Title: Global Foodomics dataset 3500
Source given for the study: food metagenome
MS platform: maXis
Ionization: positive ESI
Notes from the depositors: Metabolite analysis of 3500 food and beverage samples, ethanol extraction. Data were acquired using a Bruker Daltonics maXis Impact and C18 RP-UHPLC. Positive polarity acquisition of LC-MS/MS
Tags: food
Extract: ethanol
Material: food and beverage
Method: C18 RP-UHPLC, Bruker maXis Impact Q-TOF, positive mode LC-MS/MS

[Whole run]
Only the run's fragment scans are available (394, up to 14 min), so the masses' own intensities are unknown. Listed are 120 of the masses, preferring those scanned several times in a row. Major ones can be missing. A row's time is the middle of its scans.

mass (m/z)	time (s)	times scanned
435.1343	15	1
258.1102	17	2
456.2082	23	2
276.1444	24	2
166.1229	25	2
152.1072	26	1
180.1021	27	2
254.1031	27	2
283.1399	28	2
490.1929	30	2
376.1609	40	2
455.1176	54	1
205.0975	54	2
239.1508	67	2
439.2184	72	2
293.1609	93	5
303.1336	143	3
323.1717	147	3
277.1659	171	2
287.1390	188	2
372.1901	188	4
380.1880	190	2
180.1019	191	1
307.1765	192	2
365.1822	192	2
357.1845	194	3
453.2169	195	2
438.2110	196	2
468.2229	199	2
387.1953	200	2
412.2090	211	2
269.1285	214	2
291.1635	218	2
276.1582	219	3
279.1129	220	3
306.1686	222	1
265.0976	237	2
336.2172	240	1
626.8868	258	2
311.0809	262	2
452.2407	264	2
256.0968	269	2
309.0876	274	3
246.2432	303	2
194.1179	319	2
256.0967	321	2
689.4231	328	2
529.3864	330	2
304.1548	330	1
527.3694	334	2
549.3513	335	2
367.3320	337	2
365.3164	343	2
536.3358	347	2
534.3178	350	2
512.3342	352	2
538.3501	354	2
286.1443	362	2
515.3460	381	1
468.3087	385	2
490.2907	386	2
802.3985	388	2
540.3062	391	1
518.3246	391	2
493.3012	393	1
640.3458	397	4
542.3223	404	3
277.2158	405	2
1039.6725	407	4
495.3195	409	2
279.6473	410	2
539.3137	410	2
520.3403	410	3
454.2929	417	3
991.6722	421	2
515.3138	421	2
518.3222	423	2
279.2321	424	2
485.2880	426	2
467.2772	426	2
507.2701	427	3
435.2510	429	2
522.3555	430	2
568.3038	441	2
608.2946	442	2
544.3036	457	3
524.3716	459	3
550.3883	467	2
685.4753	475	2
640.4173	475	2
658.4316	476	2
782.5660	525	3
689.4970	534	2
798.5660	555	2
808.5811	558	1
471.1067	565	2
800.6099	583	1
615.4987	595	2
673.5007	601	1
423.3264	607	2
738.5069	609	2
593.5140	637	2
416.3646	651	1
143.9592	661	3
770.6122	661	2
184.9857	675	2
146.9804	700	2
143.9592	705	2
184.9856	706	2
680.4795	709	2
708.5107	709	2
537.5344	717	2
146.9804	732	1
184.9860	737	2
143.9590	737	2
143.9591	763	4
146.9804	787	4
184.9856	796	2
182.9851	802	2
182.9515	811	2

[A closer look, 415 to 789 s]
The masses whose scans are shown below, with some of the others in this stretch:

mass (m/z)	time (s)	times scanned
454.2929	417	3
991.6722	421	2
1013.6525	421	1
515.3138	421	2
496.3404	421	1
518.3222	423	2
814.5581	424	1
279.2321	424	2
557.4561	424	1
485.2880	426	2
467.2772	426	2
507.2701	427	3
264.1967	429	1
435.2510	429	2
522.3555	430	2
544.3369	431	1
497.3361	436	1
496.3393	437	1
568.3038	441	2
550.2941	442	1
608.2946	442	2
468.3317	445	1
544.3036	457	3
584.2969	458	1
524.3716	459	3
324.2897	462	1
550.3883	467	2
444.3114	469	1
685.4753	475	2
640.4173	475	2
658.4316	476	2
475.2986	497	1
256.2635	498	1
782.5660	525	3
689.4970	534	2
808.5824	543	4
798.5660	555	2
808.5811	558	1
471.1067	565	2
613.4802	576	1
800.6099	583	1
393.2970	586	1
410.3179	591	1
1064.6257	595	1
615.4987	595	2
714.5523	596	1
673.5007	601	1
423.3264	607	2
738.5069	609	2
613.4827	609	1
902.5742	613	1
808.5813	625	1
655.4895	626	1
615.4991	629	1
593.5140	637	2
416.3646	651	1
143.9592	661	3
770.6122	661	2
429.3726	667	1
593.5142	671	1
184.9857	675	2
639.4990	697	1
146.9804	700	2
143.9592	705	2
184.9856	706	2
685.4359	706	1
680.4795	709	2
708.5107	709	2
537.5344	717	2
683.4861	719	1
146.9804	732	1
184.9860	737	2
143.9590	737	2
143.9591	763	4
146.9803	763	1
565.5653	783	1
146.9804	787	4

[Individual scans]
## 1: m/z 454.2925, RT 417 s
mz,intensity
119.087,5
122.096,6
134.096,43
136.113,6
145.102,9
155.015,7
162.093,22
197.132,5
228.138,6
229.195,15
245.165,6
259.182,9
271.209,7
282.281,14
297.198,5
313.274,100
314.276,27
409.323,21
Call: Assigned product ions: 313.274 C19H37O3+, 162.093 C10H12NO+, 134.096 C9H12N+. Fragments are those of a lysophosphatidylethanolamine. Mass fits LPE 16:0, C21H44NO7P, as [M+H]+.

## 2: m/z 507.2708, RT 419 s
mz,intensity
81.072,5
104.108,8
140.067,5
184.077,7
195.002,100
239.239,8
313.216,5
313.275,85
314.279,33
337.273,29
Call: Ion formula probably C22H45NaO9P+. A better scan would help confirm this.

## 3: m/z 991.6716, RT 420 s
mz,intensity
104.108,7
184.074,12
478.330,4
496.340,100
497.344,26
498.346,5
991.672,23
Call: Composition C48H101N2O14P2+; not identified further.

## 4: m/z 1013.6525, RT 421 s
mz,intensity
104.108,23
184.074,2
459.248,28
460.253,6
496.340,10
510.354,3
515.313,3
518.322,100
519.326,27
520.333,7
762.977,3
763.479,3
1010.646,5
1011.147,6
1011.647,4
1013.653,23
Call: Composition C48H100N2NaO14P2+; not identified further.

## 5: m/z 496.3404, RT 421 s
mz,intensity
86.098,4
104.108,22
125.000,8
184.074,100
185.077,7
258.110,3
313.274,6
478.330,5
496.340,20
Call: Level 3: LPC 16:0 | C24H50NO7P | [M+H]+.

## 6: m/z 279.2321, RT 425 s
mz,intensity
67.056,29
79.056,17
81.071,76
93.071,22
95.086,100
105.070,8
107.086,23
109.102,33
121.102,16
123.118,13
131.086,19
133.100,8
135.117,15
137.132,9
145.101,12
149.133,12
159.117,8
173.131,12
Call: Composition C18H31O2+; not identified further.

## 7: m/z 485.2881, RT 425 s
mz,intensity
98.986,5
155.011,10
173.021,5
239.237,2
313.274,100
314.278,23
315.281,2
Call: C22H45O9P, seen as [M+H]+: LPG 16:0.

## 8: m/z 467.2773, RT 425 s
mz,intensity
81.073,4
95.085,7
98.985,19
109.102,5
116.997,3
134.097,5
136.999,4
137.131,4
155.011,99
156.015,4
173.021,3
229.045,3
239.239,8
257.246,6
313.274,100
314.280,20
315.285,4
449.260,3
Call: Comes out with scan 7, and together they fit one molecule, C22H45O9P, as [M+H]+ there and [M+H-H2O]+ here. That would make the ion C22H44O8P+.

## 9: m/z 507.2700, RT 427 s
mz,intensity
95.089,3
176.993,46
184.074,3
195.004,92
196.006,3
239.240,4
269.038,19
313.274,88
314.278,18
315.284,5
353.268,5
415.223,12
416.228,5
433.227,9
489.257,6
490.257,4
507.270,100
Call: Elutes with scan 7, and together they fit one molecule, C22H45O9P, as [M+H]+ there and [M+Na]+ here. Lipid LPG 16:0 (C22H45O9P, [M+Na]+); chains and positions are not fixed.

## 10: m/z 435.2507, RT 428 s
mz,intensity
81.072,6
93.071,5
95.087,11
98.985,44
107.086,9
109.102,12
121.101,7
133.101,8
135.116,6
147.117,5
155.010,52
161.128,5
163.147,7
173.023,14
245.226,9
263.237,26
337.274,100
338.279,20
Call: Composition C21H40O7P+; not identified further. This ion alone may not settle the call.

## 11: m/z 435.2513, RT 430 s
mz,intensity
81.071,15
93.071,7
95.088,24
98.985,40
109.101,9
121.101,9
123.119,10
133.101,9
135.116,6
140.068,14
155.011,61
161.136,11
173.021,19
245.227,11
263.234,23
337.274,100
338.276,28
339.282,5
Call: Ion formula probably C21H40O7P+. This ion alone may not settle the call.

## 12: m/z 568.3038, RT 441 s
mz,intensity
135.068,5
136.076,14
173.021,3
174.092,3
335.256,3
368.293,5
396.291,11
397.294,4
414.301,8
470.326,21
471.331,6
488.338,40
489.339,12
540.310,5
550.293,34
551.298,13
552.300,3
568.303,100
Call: Formula candidates: C24H52NNaO8PS+ 0.08. Mass differences fit H2O to 550.293, CO to 540.310, HPO3 to 488.338, H3PO4 to 470.326.

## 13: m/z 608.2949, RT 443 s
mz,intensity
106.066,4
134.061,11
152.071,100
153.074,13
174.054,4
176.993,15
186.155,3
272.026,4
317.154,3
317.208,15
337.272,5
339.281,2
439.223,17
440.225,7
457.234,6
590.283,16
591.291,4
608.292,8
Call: Fragment formulas: 439.223 C21H37NaO6P+, 152.071 C8H10NO2+. Ion formula probably C29H48NNaO9P+.

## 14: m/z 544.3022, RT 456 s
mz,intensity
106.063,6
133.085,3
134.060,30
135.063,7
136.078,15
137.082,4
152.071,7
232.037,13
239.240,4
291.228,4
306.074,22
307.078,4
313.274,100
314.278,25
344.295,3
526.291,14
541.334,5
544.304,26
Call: Formula candidates: C29H42N3O7+ 0.44. Mass differences fit H2O to 526.291. Fragments with one fitting formula: 152.071 C8H10NO2+.

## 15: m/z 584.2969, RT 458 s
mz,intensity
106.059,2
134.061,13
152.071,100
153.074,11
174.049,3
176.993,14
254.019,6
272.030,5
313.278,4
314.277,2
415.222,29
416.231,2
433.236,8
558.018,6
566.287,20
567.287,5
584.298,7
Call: Level 4: C30H39F2N7OS | [M+H]+.

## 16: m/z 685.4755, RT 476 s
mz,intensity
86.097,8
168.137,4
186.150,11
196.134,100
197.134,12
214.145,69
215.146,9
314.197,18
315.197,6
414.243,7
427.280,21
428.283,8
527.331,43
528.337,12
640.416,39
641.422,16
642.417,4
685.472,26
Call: Tentatively Enniatin I, CCC(C)C1OC(=O)C(C(C)C)N(C)C(=O)C(C(C)C)OC(=O)C(C(C)C)N(C)C(=O)C(C(C)CC)OC(=O)C(C(C)C)N(C)C1=O or a related isomer (C35H61N3O9, [M+NH4]+). Likely class: Peptidomimetics.

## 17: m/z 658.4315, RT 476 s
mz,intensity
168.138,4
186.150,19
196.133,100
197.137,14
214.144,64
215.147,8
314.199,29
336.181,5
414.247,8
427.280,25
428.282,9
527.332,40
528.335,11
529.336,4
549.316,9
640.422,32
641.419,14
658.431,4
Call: C33H60N3O10+; most likely C33H59N3O10 as [M+H]+. No structure assigned.
Chance of each structure for C33H59N3O10 [M+H]+: CC(C)C(O)C(=O)N(C)C(C(=O)OC(C(=O)N(C)C(C(=O)OC(C(=O)N(C)C(C(=O)O)C(C)C)C(C)C)C(C)C)C(C)C)C(C)C (in silico) 20%; not listed 80%

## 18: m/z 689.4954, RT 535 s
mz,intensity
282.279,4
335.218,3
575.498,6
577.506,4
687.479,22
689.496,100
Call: Formula candidates: C36H69N2O10+ 0.23.

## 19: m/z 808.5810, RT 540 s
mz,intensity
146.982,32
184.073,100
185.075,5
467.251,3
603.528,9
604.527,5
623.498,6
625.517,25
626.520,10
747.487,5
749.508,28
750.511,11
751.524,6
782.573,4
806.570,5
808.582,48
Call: Ion formula probably C44H84NNaO8P+. This ion alone may not settle the call.

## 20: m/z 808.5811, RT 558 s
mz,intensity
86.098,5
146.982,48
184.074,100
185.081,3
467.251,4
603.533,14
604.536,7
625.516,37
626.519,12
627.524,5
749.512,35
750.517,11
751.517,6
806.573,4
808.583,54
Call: Ion formula probably C44H84NNaO8P+. This ion alone may not settle the call.

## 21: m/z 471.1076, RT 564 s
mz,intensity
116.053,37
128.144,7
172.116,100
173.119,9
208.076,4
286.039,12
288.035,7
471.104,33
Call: Likely aluminium adduct ion: AlC17H25O12Na+.

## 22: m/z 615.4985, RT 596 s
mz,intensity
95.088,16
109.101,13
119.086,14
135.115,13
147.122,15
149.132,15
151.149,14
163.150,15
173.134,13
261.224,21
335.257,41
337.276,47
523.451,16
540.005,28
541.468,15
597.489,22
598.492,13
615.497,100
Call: Composition C39H67O5+; not identified further. A better scan would help confirm this.

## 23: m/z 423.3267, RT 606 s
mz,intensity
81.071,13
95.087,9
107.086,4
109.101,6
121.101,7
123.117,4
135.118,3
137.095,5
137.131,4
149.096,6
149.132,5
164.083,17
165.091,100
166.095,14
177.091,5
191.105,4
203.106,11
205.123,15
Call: Ion formula probably C29H43O2+.
Chance of each structure: Vatiquinone, CC(C)=CCCC(C)=CCCC(C)=CCCC(C)(O)CCC1=C(C)C(=O)C(C)=C(C)C1=O as [M+H-H2O]+ 7%; CC(C=CC1C(C)CCCC1(C)C)=CC=CC1(C)CCc2c(C)c(O)c(C)c(C)c2O1 as [M+H]+ 6%; CC(C)=CCCC(C)=CCCC(C)=CC=CC1(C)CCc2c(C)c(O)c(C)c(C)c2O1 as [M+H]+ (in silico) 4%; not listed 83%

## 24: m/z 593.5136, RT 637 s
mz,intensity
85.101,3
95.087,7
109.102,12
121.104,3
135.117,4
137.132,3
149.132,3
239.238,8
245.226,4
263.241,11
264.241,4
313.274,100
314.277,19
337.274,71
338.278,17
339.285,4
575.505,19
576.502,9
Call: Ion formula probably C37H69O5+.

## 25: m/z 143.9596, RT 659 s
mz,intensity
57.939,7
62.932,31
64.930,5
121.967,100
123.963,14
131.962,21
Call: Reads as inorganic or metal-containing ion.

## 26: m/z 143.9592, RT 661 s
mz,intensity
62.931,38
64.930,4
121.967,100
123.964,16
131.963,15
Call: Reads as inorganic or metal-containing ion.

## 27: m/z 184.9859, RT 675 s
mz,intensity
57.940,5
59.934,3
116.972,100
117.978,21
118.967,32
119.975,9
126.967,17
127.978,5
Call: Reads as inorganic or metal-containing ion.

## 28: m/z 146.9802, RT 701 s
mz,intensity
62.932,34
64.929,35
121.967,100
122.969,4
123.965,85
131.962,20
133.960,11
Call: Reads as inorganic or metal-containing ion.

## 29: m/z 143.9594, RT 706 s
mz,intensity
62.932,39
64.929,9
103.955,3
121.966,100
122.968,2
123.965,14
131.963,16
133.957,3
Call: Reads as inorganic or metal-containing ion.

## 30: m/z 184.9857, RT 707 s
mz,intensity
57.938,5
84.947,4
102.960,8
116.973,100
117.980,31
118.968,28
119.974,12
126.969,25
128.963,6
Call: Reads as inorganic or metal-containing ion.

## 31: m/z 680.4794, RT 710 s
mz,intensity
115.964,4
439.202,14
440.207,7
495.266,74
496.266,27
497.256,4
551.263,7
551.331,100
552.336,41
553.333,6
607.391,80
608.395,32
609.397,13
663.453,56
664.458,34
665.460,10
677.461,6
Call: Likely Tris(2,4-di-tert-butylphenyl)phosphate, CC(C)(C)c1ccc(OP(=O)(Oc2ccc(C(C)(C)C)cc2C(C)(C)C)Oc2ccc(C(C)(C)C)cc2C(C)(C)C)c(C(C)(C)C)c1 (C42H63O4P, [M+NH4]+). Likely class: Organic phosphoric acids and derivatives.
Chance of each structure for C42H63O4P [M+NH4]+: Tris(2,4-di-tert-butylphenyl)phosphate, CC(C)(C)c1ccc(OP(=O)(Oc2ccc(C(C)(C)C)cc2C(C)(C)C)Oc2ccc(C(C)(C)C)cc2C(C)(C)C)c(C(C)(C)C)c1 83%; not listed 17%

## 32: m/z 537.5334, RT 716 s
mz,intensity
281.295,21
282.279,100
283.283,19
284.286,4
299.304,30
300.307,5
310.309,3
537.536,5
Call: Tentatively N-[2-(hexadecanoylamino)ethyl]hexadecanamide, CCCCCCCCCCCCCCCC(=O)NCCNC(=O)CCCCCCCCCCCCCCC or a related isomer (C34H68N2O2, [M+H]+). A better scan would help confirm this.

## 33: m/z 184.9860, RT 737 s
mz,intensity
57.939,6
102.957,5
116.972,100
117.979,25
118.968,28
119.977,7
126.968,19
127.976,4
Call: Reads as inorganic or metal-containing ion.

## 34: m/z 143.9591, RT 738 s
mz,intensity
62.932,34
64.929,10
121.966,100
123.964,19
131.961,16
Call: Reads as inorganic or metal-containing ion.

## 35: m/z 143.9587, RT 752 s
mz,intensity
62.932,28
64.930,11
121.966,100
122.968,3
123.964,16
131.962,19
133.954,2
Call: Reads as inorganic or metal-containing ion.

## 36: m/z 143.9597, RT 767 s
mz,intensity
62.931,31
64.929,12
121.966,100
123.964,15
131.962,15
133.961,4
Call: Reads as inorganic or metal-containing ion.

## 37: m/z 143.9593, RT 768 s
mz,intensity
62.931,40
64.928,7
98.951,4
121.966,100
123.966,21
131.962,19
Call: Reads as inorganic or metal-containing ion.

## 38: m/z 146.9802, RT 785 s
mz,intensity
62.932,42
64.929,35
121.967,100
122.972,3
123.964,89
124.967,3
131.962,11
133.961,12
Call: Reads as inorganic or metal-containing ion.

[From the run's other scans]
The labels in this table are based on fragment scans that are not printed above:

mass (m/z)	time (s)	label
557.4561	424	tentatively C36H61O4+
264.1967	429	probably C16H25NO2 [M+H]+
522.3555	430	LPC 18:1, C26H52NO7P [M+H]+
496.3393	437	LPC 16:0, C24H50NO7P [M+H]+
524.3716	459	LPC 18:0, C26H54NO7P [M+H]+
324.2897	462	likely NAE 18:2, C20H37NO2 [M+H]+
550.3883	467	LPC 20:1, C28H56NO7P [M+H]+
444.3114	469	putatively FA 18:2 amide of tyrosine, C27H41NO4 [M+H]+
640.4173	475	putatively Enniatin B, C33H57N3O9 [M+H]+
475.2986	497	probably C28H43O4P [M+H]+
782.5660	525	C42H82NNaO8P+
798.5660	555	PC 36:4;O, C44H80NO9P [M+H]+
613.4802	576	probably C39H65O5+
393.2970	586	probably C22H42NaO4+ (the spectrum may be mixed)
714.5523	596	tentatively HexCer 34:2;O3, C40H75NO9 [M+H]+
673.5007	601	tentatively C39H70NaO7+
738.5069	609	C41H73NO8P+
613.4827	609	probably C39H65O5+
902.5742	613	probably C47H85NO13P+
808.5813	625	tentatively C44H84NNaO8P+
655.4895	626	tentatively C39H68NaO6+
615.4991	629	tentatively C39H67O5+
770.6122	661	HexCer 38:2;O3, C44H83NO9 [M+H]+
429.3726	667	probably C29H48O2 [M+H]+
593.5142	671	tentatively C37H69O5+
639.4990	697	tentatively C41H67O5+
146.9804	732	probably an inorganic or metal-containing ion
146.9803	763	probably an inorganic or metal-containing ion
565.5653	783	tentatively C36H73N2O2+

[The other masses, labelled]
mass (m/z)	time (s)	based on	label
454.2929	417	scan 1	LPE 16:0, C21H44NO7P [M+H]+
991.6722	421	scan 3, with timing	probably [2M+H]+ of the molecule that gives 496.3404 (LPC 16:0)
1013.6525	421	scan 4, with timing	probably [2M+Na]+ of the molecule that gives 496.3404 (LPC 16:0)
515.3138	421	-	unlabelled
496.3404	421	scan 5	LPC 16:0, C24H50NO7P [M+H]+
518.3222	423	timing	probably [M+Na]+ of the molecule that gives 496.3404 (LPC 16:0)
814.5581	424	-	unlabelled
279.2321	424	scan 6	C18H31O2+
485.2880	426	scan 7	putatively LPG 16:0, C22H45O9P [M+H]+
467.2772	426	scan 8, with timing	probably [M+H-H2O]+ of the molecule that gives 485.2880 (putatively LPG 16:0)
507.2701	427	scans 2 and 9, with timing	probably [M+Na]+ of the molecule that gives 485.2880 (putatively LPG 16:0)
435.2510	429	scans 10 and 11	probably C21H40O7P+
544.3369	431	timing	probably [M+Na]+ of the molecule that gives 522.3555 (LPC 18:1)
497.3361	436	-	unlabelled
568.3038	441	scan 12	unlabelled
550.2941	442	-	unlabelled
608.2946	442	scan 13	tentatively C29H48NNaO9P+
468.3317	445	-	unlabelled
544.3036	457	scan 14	unlabelled
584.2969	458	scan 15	probably C30H39F2N7OS [M+H]+
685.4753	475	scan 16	tentatively Enniatin I or an isomer, C35H61N3O9 [M+NH4]+
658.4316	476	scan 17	probably C33H59N3O10 [M+H]+
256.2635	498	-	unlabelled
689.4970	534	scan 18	unlabelled
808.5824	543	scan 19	tentatively C44H84NNaO8P+
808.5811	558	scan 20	tentatively C44H84NNaO8P+
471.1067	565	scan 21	probably an aluminium adduct ion
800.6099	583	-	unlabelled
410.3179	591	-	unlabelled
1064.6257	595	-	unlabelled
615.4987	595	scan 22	probably C39H67O5+
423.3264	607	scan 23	tentatively C29H43O2+
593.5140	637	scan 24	tentatively C37H69O5+
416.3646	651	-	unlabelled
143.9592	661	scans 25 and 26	probably an inorganic or metal-containing ion
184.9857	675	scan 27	probably an inorganic or metal-containing ion
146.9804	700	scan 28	probably an inorganic or metal-containing ion
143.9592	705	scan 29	probably an inorganic or metal-containing ion
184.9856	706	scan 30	probably an inorganic or metal-containing ion
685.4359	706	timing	probably [M+Na]+ of the molecule that gives 680.4795 (likely Tris(2,4-di-tert-butylphenyl)phosphate), usually a lab contaminant
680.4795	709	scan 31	likely Tris(2,4-di-tert-butylphenyl)phosphate, C42H63O4P [M+NH4]+, usually a lab contaminant
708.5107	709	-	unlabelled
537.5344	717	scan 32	tentatively N-[2-(hexadecanoylamino)ethyl]hexadecanamide or an isomer, C34H68N2O2 [M+H]+, usually a lab contaminant
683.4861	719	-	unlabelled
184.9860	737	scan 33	probably an inorganic or metal-containing ion
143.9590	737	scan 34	probably an inorganic or metal-containing ion
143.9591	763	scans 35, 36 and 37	probably an inorganic or metal-containing ion
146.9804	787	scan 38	probably an inorganic or metal-containing ion

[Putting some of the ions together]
- At 421 s, 4 masses probably come from one molecule, LPC 16:0 (C24H50NO7P): 496.3404 [M+H]+, 518.3222 [M+Na]+, 991.6722 [2M+H]+ and 1013.6525 [2M+Na]+.
- At 426 s, 3 masses probably come from one molecule, putatively LPG 16:0 (C22H45O9P): 485.2880 [M+H]+, 507.2701 [M+Na]+ and 467.2772 [M+H-H2O]+.
- At 430 s, 2 masses probably come from one molecule, LPC 18:1 (C26H52NO7P): 522.3555 [M+H]+ and 544.3369 [M+Na]+.
- At 709 s, 2 masses probably come from one molecule, likely Tris(2,4-di-tert-butylphenyl)phosphate (C42H63O4P), usually a lab contaminant: 680.4795 [M+NH4]+ and 685.4359 [M+Na]+.